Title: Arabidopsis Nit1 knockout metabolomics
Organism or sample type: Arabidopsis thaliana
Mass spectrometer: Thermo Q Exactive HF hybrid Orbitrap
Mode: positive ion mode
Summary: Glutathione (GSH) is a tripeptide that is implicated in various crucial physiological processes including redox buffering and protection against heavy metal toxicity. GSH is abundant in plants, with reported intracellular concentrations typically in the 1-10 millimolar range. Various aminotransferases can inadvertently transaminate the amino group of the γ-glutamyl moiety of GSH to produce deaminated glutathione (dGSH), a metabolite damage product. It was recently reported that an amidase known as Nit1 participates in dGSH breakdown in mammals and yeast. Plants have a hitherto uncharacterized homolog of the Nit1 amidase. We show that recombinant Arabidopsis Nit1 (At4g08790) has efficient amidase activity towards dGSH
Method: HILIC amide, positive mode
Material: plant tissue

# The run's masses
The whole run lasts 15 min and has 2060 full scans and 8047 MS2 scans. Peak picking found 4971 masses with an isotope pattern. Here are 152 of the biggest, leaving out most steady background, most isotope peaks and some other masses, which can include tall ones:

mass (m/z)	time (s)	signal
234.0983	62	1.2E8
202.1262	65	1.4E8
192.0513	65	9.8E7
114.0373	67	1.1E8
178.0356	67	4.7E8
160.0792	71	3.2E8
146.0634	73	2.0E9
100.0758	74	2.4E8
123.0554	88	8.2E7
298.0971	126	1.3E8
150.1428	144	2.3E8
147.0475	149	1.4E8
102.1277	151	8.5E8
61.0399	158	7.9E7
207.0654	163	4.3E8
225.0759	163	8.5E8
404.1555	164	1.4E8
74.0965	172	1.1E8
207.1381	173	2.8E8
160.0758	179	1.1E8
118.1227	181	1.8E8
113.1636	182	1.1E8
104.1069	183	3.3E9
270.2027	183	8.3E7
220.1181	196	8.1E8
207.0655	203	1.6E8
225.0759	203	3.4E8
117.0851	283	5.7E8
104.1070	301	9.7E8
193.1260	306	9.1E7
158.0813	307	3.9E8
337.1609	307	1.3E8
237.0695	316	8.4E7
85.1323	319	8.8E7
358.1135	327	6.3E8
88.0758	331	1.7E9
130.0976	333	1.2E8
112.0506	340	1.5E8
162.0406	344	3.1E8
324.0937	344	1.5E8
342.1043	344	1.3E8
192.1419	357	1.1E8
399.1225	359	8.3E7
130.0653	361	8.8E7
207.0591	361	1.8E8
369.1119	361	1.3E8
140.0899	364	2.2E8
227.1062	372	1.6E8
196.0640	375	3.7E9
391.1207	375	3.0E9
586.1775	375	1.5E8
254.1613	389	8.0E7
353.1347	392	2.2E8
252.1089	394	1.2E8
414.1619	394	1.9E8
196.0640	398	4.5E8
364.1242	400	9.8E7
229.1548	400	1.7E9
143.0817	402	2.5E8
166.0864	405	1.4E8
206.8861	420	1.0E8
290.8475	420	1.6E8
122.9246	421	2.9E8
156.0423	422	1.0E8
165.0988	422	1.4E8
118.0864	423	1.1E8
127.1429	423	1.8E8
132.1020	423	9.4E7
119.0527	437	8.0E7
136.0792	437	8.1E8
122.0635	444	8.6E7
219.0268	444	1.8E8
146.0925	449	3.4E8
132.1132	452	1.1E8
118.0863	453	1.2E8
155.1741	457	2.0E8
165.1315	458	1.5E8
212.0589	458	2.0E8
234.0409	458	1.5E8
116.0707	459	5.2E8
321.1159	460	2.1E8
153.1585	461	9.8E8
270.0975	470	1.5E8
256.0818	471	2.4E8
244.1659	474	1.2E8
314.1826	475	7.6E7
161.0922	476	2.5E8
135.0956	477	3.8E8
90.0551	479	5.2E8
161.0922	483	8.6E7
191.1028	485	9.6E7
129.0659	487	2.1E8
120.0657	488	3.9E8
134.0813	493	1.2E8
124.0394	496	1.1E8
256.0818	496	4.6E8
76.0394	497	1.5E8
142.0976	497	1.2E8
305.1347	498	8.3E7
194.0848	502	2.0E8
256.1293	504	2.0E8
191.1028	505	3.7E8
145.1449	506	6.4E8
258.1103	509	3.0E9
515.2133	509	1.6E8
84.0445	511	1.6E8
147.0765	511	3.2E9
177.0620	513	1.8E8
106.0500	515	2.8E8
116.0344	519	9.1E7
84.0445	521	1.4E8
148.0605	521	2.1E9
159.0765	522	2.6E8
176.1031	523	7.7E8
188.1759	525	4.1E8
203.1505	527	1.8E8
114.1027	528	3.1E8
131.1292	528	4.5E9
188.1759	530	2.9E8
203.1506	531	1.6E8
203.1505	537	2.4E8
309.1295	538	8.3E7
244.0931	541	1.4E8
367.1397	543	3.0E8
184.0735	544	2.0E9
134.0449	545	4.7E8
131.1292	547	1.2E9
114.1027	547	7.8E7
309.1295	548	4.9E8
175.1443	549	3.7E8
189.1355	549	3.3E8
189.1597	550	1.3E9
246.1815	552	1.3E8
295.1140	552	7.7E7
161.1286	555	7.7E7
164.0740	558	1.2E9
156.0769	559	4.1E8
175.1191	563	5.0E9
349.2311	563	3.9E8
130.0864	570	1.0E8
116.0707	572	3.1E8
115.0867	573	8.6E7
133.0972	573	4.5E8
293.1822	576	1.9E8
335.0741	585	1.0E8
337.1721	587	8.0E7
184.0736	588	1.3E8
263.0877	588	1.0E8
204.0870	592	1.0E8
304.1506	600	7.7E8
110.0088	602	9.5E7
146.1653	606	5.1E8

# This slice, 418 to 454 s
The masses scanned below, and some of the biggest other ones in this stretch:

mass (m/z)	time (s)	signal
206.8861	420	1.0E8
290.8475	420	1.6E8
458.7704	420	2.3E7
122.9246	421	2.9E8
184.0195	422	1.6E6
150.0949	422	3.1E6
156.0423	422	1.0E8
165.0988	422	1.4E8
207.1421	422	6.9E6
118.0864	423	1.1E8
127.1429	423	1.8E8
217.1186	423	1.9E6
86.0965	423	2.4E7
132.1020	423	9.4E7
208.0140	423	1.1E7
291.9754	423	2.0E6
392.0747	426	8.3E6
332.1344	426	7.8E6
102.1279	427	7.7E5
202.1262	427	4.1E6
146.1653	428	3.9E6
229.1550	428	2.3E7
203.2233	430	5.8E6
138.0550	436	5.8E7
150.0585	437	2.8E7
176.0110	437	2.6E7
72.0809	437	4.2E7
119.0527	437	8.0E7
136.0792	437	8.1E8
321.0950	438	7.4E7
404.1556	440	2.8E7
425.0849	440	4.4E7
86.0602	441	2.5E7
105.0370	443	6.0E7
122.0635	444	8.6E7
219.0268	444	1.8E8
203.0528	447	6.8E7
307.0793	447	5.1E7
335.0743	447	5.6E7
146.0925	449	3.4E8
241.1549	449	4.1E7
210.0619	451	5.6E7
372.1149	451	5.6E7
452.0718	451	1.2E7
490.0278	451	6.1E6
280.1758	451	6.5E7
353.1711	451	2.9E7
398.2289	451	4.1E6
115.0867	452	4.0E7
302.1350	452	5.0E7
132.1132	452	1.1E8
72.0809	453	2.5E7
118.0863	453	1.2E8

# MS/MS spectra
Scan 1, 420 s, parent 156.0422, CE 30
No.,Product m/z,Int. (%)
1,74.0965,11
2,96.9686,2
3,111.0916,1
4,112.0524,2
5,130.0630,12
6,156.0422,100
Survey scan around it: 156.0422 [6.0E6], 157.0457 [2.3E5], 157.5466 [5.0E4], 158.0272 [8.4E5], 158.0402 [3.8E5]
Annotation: Losses from the precursor: CO2 to 112.0524, C3H9N to 96.9686. Formula: undetermined. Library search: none.

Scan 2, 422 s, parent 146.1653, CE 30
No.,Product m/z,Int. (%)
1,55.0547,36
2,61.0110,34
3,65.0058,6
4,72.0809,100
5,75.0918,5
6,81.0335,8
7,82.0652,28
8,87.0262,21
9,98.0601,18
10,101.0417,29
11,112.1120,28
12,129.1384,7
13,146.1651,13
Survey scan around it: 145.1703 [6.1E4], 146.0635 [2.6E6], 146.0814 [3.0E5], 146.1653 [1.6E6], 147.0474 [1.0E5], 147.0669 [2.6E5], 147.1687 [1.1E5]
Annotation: Likely spermidine, NCCCCNCCCN or a close isomer (C7H19N3, [M+H]+). The spectrum may be mixed.

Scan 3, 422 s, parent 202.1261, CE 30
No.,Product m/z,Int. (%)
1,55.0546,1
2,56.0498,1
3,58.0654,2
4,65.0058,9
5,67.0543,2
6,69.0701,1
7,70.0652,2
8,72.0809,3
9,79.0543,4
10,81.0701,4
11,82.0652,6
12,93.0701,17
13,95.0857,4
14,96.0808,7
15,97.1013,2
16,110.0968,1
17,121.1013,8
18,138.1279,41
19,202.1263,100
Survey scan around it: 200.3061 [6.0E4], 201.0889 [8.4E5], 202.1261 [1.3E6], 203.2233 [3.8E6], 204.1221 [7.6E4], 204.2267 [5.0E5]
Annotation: C10H19NOS, [M+H]+: 9-methanesulfinylnonanenitrile or an isomer (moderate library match). CS(=O)CCCCCCCCC#N.
Assigned peaks: 202.1263: precursor | 138.1279: C9H16N+ (CH4OS lost) | 121.1013: C9H13+ | 96.0808: C6H10N+ | 95.0857: C7H11+ | 93.0701: C7H9+ | 82.0652: C5H8N+ | 81.0701: C6H9+ | 79.0543: C6H7+

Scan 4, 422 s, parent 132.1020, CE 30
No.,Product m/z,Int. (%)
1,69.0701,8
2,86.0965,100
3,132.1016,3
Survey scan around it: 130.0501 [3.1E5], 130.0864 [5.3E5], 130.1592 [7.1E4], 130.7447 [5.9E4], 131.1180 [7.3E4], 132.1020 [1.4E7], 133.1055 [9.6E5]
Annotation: [M+H]+ of C6H13NO2; a weak lead is Isoleucine, CCC(C)C(N)C(=O)O or something close to it. Confidence 0.53.
Assigned peaks: 132.1016: precursor | 86.0965: C5H12N+ (CH2O2 lost) | 69.0701: C5H9+ (CH5NO2 lost)

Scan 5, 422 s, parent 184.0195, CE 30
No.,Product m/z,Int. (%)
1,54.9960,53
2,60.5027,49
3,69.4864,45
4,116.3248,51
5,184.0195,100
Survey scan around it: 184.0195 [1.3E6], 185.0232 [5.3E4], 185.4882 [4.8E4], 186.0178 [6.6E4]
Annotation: The ion is C6H11KNOS+. Another ion of the same compound would help confirm this. Much of the strong signal is not assigned to this ion.

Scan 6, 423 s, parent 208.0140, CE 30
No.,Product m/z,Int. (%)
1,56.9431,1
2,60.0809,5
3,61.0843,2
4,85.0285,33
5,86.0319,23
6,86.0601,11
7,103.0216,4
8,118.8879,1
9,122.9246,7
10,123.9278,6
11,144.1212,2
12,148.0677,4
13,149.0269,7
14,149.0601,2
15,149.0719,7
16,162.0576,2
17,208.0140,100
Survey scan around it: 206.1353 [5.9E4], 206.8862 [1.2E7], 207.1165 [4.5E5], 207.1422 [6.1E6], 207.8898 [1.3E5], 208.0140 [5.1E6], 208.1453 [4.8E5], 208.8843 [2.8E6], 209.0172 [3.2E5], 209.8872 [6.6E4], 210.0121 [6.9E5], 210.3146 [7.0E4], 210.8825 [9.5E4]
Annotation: Formula: undetermined. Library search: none.

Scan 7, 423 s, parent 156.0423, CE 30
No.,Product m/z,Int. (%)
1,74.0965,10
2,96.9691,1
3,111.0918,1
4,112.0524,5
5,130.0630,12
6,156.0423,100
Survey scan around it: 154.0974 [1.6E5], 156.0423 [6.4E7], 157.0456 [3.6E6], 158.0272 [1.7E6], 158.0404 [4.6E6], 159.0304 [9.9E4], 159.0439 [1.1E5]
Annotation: Losses from the precursor: CO2 to 112.0524. Formula: undetermined. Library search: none.

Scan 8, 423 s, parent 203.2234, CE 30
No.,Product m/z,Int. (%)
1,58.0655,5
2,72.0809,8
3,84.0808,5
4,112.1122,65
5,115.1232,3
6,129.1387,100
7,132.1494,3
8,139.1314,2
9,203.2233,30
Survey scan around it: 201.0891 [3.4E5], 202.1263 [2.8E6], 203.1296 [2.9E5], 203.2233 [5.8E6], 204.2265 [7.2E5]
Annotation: C10H27N4+; most likely C10H26N4 as [M+H]+. No structure assigned. Confidence 0.99.
Assigned peaks: 203.2233: precursor | 129.1387: C7H17N2+ (C3H10N2 lost) | 84.0808: C5H10N+ | 72.0809: C4H10N+ | 58.0655: C3H8N+

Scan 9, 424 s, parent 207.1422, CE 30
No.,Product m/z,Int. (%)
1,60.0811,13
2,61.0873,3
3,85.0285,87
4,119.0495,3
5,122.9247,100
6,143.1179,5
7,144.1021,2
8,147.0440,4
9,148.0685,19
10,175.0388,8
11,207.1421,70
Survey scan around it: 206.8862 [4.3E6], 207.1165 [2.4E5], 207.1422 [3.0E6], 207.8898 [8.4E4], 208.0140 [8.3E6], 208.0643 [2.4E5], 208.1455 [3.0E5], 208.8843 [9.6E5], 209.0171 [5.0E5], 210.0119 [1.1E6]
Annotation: Formula: undetermined. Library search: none. The spectrum may be mixed.

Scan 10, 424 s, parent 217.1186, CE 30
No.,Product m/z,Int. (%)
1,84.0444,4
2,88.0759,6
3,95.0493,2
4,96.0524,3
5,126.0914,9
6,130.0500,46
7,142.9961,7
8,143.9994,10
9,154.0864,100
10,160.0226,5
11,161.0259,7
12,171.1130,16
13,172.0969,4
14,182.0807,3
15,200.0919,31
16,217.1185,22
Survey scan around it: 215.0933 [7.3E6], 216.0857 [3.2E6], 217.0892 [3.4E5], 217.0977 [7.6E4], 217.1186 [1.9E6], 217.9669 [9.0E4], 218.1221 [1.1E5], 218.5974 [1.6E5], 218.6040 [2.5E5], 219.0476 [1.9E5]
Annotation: C9H17N2O4+; most likely C9H16N2O4 as [M+H]+. No structure assigned. Confidence 0.98.
Assigned peaks: 217.1185: precursor | 200.0919: C9H14NO4+ (NH3 lost) | 171.1130: C8H15N2O2+ (CH2O2 lost) | 154.0864: C8H12NO2+ (CH5NO2 lost) | 130.0500: C5H8NO3+ (C4H9NO lost) | 126.0914: C7H12NO+ (C2H5NO3 lost) | 88.0759: C4H10NO+
Possible structures for C9H16N2O4 [M+H]+ (probability): 0.08 CC(=O)C(C)NC(CCC(N)=O)C(=O)O (in silico) | 0.07 5-amino-5-oxo-2-(1-oxobutan-2-ylamino)pentanoic acid, CCC(C=O)NC(CCC(N)=O)C(=O)O | 0.04 5-amino-2-morpholin-4-yl-5-oxopentanoic acid, NC(=O)CCC(C(=O)O)N1CCOCC1 | 0.04 butyrylglutamine, CCCC(=O)NC(CCC(N)=O)C(=O)O | 0.77 not listed

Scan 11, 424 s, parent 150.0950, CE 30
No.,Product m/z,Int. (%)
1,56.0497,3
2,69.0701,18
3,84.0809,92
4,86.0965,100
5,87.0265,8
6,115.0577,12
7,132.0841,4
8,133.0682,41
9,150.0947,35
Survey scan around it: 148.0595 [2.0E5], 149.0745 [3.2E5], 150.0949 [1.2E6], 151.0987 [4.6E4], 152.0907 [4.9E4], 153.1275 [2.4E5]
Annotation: C6H16NOS+; most likely C6H15NOS as [M+H]+. No structure assigned. Confidence 0.99.
Assigned peaks: 150.0947: precursor | 133.0682: C6H13OS+ (NH3 lost) | 132.0841: C6H14NS+ (H2O lost) | 115.0577: C6H11S+ (H2O + NH3 lost) | 87.0265: C4H7S+ | 86.0965: C5H12N+ (CH4OS lost) | 84.0809: C5H10N+ | 69.0701: C5H9+
Possible structures for C6H15NOS [M+H]+ (probability): 0.32 5-methylsulfinylpentan-1-amine, CS(=O)CCCCCN | 0.68 not listed

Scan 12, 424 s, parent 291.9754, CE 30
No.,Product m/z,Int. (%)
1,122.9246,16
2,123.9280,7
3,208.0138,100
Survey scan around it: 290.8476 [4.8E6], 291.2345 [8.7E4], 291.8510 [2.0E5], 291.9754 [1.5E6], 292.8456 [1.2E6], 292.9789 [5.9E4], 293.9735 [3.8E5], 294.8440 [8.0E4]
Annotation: Reads as inorganic or metal-containing ion. A better scan would help confirm this. Confidence 0.78.

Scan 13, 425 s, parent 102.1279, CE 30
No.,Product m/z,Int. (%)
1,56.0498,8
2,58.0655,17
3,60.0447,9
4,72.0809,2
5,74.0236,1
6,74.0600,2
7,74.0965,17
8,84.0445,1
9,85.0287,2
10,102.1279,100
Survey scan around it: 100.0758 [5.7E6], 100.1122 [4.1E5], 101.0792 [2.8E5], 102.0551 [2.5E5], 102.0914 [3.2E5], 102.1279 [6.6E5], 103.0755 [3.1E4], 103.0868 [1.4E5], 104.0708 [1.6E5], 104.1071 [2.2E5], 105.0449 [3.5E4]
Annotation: C6H16N+; most likely C6H15N as [M+H]+. No structure assigned. Confidence 0.88. Class: Organonitrogen compounds.
Assigned peaks: 102.1279: precursor | 74.0965: C4H12N+ (C2H4 lost) | 72.0809: C4H10N+ (C2H6 lost) | 58.0655: C3H8N+ (C3H8 lost)
Possible structures for C6H15N [M+H]+ (probability): 0.44 Triethylamine, CCN(CC)CC | 0.56 not listed

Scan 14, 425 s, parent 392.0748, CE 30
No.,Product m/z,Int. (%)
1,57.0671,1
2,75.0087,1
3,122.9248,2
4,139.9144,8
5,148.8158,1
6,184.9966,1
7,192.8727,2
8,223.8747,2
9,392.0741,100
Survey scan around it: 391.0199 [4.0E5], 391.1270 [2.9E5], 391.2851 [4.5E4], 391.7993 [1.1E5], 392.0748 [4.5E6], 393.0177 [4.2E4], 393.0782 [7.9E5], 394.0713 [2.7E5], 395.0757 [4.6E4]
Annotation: The ion is C16H19KNO8+. Another ion of the same compound would help confirm this.

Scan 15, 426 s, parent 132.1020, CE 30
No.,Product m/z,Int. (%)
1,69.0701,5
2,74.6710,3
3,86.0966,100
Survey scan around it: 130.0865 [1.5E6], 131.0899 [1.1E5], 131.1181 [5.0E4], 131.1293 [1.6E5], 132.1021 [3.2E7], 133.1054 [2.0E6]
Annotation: [M+H]+ of C6H13NO2; a weak lead is Isoleucine, CCC(C)C(N)C(=O)O or something close to it. Confidence 0.53. Class: Carboxylic acids and derivatives.
Assigned peaks: 86.0966: C5H12N+ (CH2O2 lost) | 69.0701: C5H9+ (CH5NO2 lost)

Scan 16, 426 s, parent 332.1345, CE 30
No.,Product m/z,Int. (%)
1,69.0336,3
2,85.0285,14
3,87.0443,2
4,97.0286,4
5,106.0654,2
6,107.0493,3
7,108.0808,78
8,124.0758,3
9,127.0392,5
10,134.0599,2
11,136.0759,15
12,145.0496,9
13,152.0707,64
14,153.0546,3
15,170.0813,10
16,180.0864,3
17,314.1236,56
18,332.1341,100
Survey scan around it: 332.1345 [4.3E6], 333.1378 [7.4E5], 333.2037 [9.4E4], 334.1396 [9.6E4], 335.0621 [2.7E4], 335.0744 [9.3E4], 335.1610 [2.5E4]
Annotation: [M+H]+ of C14H21NO8; a weak lead is Pyridoxine + O-Hex, Cc1ncc(COC2OC(CO)C(O)C(O)C2O)c(CO)c1O or something close to it. Confidence 0.68. Class: Pyridines and derivatives.
Assigned peaks: 332.1341: precursor | 314.1236: C14H20NO7+ (H2O lost) | 180.0864: C6H14NO5+ | 170.0813: C8H12NO3+ | 152.0707: C8H10NO2+ | 145.0496: C6H9O4+ | 136.0759: C8H10NO+ | 127.0392: C6H7O3+ | 108.0808: C7H10N+ | 97.0286: C5H5O2+ | 85.0285: C4H5O2+
Possible structures for C14H21NO8 [M+H]+ (probability): 0.24 Pyridoxine + O-Hex, Cc1ncc(COC2OC(CO)C(O)C(O)C2O)c(CO)c1O | 0.06 Cc1ncc(COCC2OC(O)C(O)C(O)C2O)c(CO)c1O | 0.04 Cc1ncc(COC2(CO)OC(CO)C(O)C2O)c(CO)c1O | 0.66 not listed

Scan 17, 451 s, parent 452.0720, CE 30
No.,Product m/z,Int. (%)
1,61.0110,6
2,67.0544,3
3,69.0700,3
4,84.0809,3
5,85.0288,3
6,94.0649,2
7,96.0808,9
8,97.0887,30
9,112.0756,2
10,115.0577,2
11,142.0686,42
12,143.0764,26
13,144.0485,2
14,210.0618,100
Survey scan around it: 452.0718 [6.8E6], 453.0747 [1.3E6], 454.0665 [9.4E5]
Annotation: Likely (Methylsulfinyl)pentyl glucosinolate, C[S+]([O-])CCCCCC(=NOS(=O)(=O)O)SC1OC(CO)C(O)C(O)C1O (C13H25NO10S3, [M+H]+). Confidence 0.87.
Assigned peaks: 142.0686: C7H12NS+ | 96.0808: C6H10N+ | 61.0110: C2H5S+
Possible structures for C13H25NO10S3 [M+H]+ (probability): 0.87 (Methylsulfinyl)pentyl glucosinolate, C[S+]([O-])CCCCCC(=NOS(=O)(=O)O)SC1OC(CO)C(O)C(O)C1O | 0.13 not listed

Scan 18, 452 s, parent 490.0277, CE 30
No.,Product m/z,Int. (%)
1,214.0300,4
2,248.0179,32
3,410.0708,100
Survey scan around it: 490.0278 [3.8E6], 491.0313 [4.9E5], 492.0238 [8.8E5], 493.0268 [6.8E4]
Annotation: Comes out with scan 17, and together they fit one molecule, C13H25NO10S3, as [M+H]+ there and [M+K]+ here. That would make the ion C13H25KNO10S3+.
Assigned peaks: 410.0708: C13H25KNO7S2+ (SO3 lost)

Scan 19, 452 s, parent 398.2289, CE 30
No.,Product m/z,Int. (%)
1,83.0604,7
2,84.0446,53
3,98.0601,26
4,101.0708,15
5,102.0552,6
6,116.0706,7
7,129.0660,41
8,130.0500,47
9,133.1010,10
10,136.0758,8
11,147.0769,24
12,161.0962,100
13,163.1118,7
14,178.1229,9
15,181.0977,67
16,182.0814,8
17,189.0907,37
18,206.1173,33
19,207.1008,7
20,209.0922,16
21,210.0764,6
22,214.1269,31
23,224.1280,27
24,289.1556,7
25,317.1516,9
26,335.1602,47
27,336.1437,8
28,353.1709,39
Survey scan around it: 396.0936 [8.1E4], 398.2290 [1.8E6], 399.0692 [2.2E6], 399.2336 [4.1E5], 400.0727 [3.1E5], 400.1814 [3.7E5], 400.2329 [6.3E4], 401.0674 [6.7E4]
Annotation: Ion formula probably C19H32N3O6+. Confidence 0.78.
Assigned peaks: 353.1709: C17H25N2O6+ (C2H7N lost) | 335.1602: C17H23N2O5+ | 289.1556: C16H21N2O3+ | 224.1280: C12H18NO3+ | 210.0764: C10H12NO4+ | 209.0922: C10H13N2O3+ | 206.1173: C12H16NO2+ | 189.0907: C12H13O2+ | 182.0814: C9H12NO3+ | 181.0977: C9H13N2O2+ | 178.1229: C11H16NO+ | 163.1118: C11H15O+ | 161.0962: C11H13O+ | 147.0769: C5H11N2O3+ | 136.0758: C8H10NO+ | 133.1010: C10H13+ | 130.0500: C5H8NO3+ | 129.0660: C5H9N2O2+ | 116.0706: C5H10NO2+ | 102.0552: C4H8NO2+ | 101.0708: C4H9N2O+ | 98.0601: C5H8NO+ | 84.0446: C4H6NO+ | 83.0604: C4H7N2+

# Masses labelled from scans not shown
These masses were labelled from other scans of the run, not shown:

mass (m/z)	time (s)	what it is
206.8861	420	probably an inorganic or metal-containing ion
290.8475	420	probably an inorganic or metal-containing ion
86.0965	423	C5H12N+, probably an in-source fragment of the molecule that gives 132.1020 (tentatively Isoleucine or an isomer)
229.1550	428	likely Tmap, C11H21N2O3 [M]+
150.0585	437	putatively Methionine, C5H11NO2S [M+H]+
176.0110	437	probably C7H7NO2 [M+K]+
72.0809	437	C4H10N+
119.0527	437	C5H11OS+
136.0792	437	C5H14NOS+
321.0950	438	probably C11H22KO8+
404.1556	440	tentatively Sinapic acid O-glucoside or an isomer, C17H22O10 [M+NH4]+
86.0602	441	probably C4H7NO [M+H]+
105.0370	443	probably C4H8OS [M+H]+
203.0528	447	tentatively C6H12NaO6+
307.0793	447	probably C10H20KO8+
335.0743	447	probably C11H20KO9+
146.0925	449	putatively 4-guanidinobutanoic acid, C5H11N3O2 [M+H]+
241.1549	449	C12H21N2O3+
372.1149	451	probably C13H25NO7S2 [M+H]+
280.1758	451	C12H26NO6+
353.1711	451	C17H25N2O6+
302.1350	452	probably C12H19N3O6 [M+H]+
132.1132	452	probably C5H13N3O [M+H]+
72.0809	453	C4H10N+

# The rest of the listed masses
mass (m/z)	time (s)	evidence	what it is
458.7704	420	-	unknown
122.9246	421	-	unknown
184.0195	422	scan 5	probably C6H11KNOS+ (the spectrum may be mixed)
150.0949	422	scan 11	probably C6H15NOS [M+H]+
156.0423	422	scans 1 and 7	unknown
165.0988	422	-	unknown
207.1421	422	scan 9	unknown
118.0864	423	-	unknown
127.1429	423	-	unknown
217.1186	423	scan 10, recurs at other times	probably C9H16N2O4 [M+H]+ (perhaps background, or a peak's tail)
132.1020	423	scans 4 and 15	tentatively Isoleucine or an isomer, C6H13NO2 [M+H]+
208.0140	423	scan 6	unknown
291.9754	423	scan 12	probably an inorganic or metal-containing ion
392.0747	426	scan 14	probably C16H19KNO8+
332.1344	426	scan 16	tentatively Pyridoxine + O-Hex or an isomer, C14H21NO8 [M+H]+
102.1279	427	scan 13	probably C6H15N [M+H]+
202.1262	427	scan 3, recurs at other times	tentatively 9-methanesulfinylnonanenitrile or an isomer, C10H19NOS [M+H]+ (perhaps background, or a peak's tail)
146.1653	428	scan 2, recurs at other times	likely spermidine or an isomer, C7H19N3 [M+H]+ (the spectrum may be mixed) (perhaps background, or a peak's tail)
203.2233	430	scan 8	probably C10H26N4 [M+H]+
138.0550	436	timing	probably [M+H]+ of the molecule that gives 176.0110 (C7H7NO2)
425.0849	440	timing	probably [M+K]+ of the molecule that gives 404.1556 (tentatively Sinapic acid O-glucoside or an isomer)
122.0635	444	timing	probably [M+NH4]+ of the molecule that gives 105.0370 (C4H8OS)
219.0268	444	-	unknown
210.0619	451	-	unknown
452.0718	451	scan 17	likely (Methylsulfinyl)pentyl glucosinolate, C13H25NO10S3 [M+H]+
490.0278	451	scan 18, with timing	probably [M+K]+ of the molecule that gives 452.0718 (likely (Methylsulfinyl)pentyl glucosinolate)
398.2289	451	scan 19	tentatively C19H32N3O6+
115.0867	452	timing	probably [M+H-NH3]+ of the molecule that gives 132.1132 (C5H13N3O)
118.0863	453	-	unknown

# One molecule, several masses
- At 423 s, 2 masses probably come from one molecule, tentatively Isoleucine or an isomer (C6H13NO2): 132.1020 [M+H]+ and 86.0965 fragment.
- At 437 s, 2 masses probably come from one molecule, C7H7NO2: 176.0110 [M+K]+ and 138.0550 [M+H]+.
- At 440 s, 2 masses probably come from one molecule, tentatively Sinapic acid O-glucoside or an isomer (C17H22O10): 404.1556 [M+NH4]+ and 425.0849 [M+K]+.
- At 443 s, 2 masses probably come from one molecule, C4H8OS: 105.0370 [M+H]+ and 122.0635 [M+NH4]+.
- At 451 s, 2 masses probably come from one molecule, likely (Methylsulfinyl)pentyl glucosinolate (C13H25NO10S3): 452.0718 [M+H]+ and 490.0278 [M+K]+.
- At 452 s, 2 masses probably come from one molecule, C5H13N3O: 132.1132 [M+H]+ and 115.0867 [M+H-NH3]+.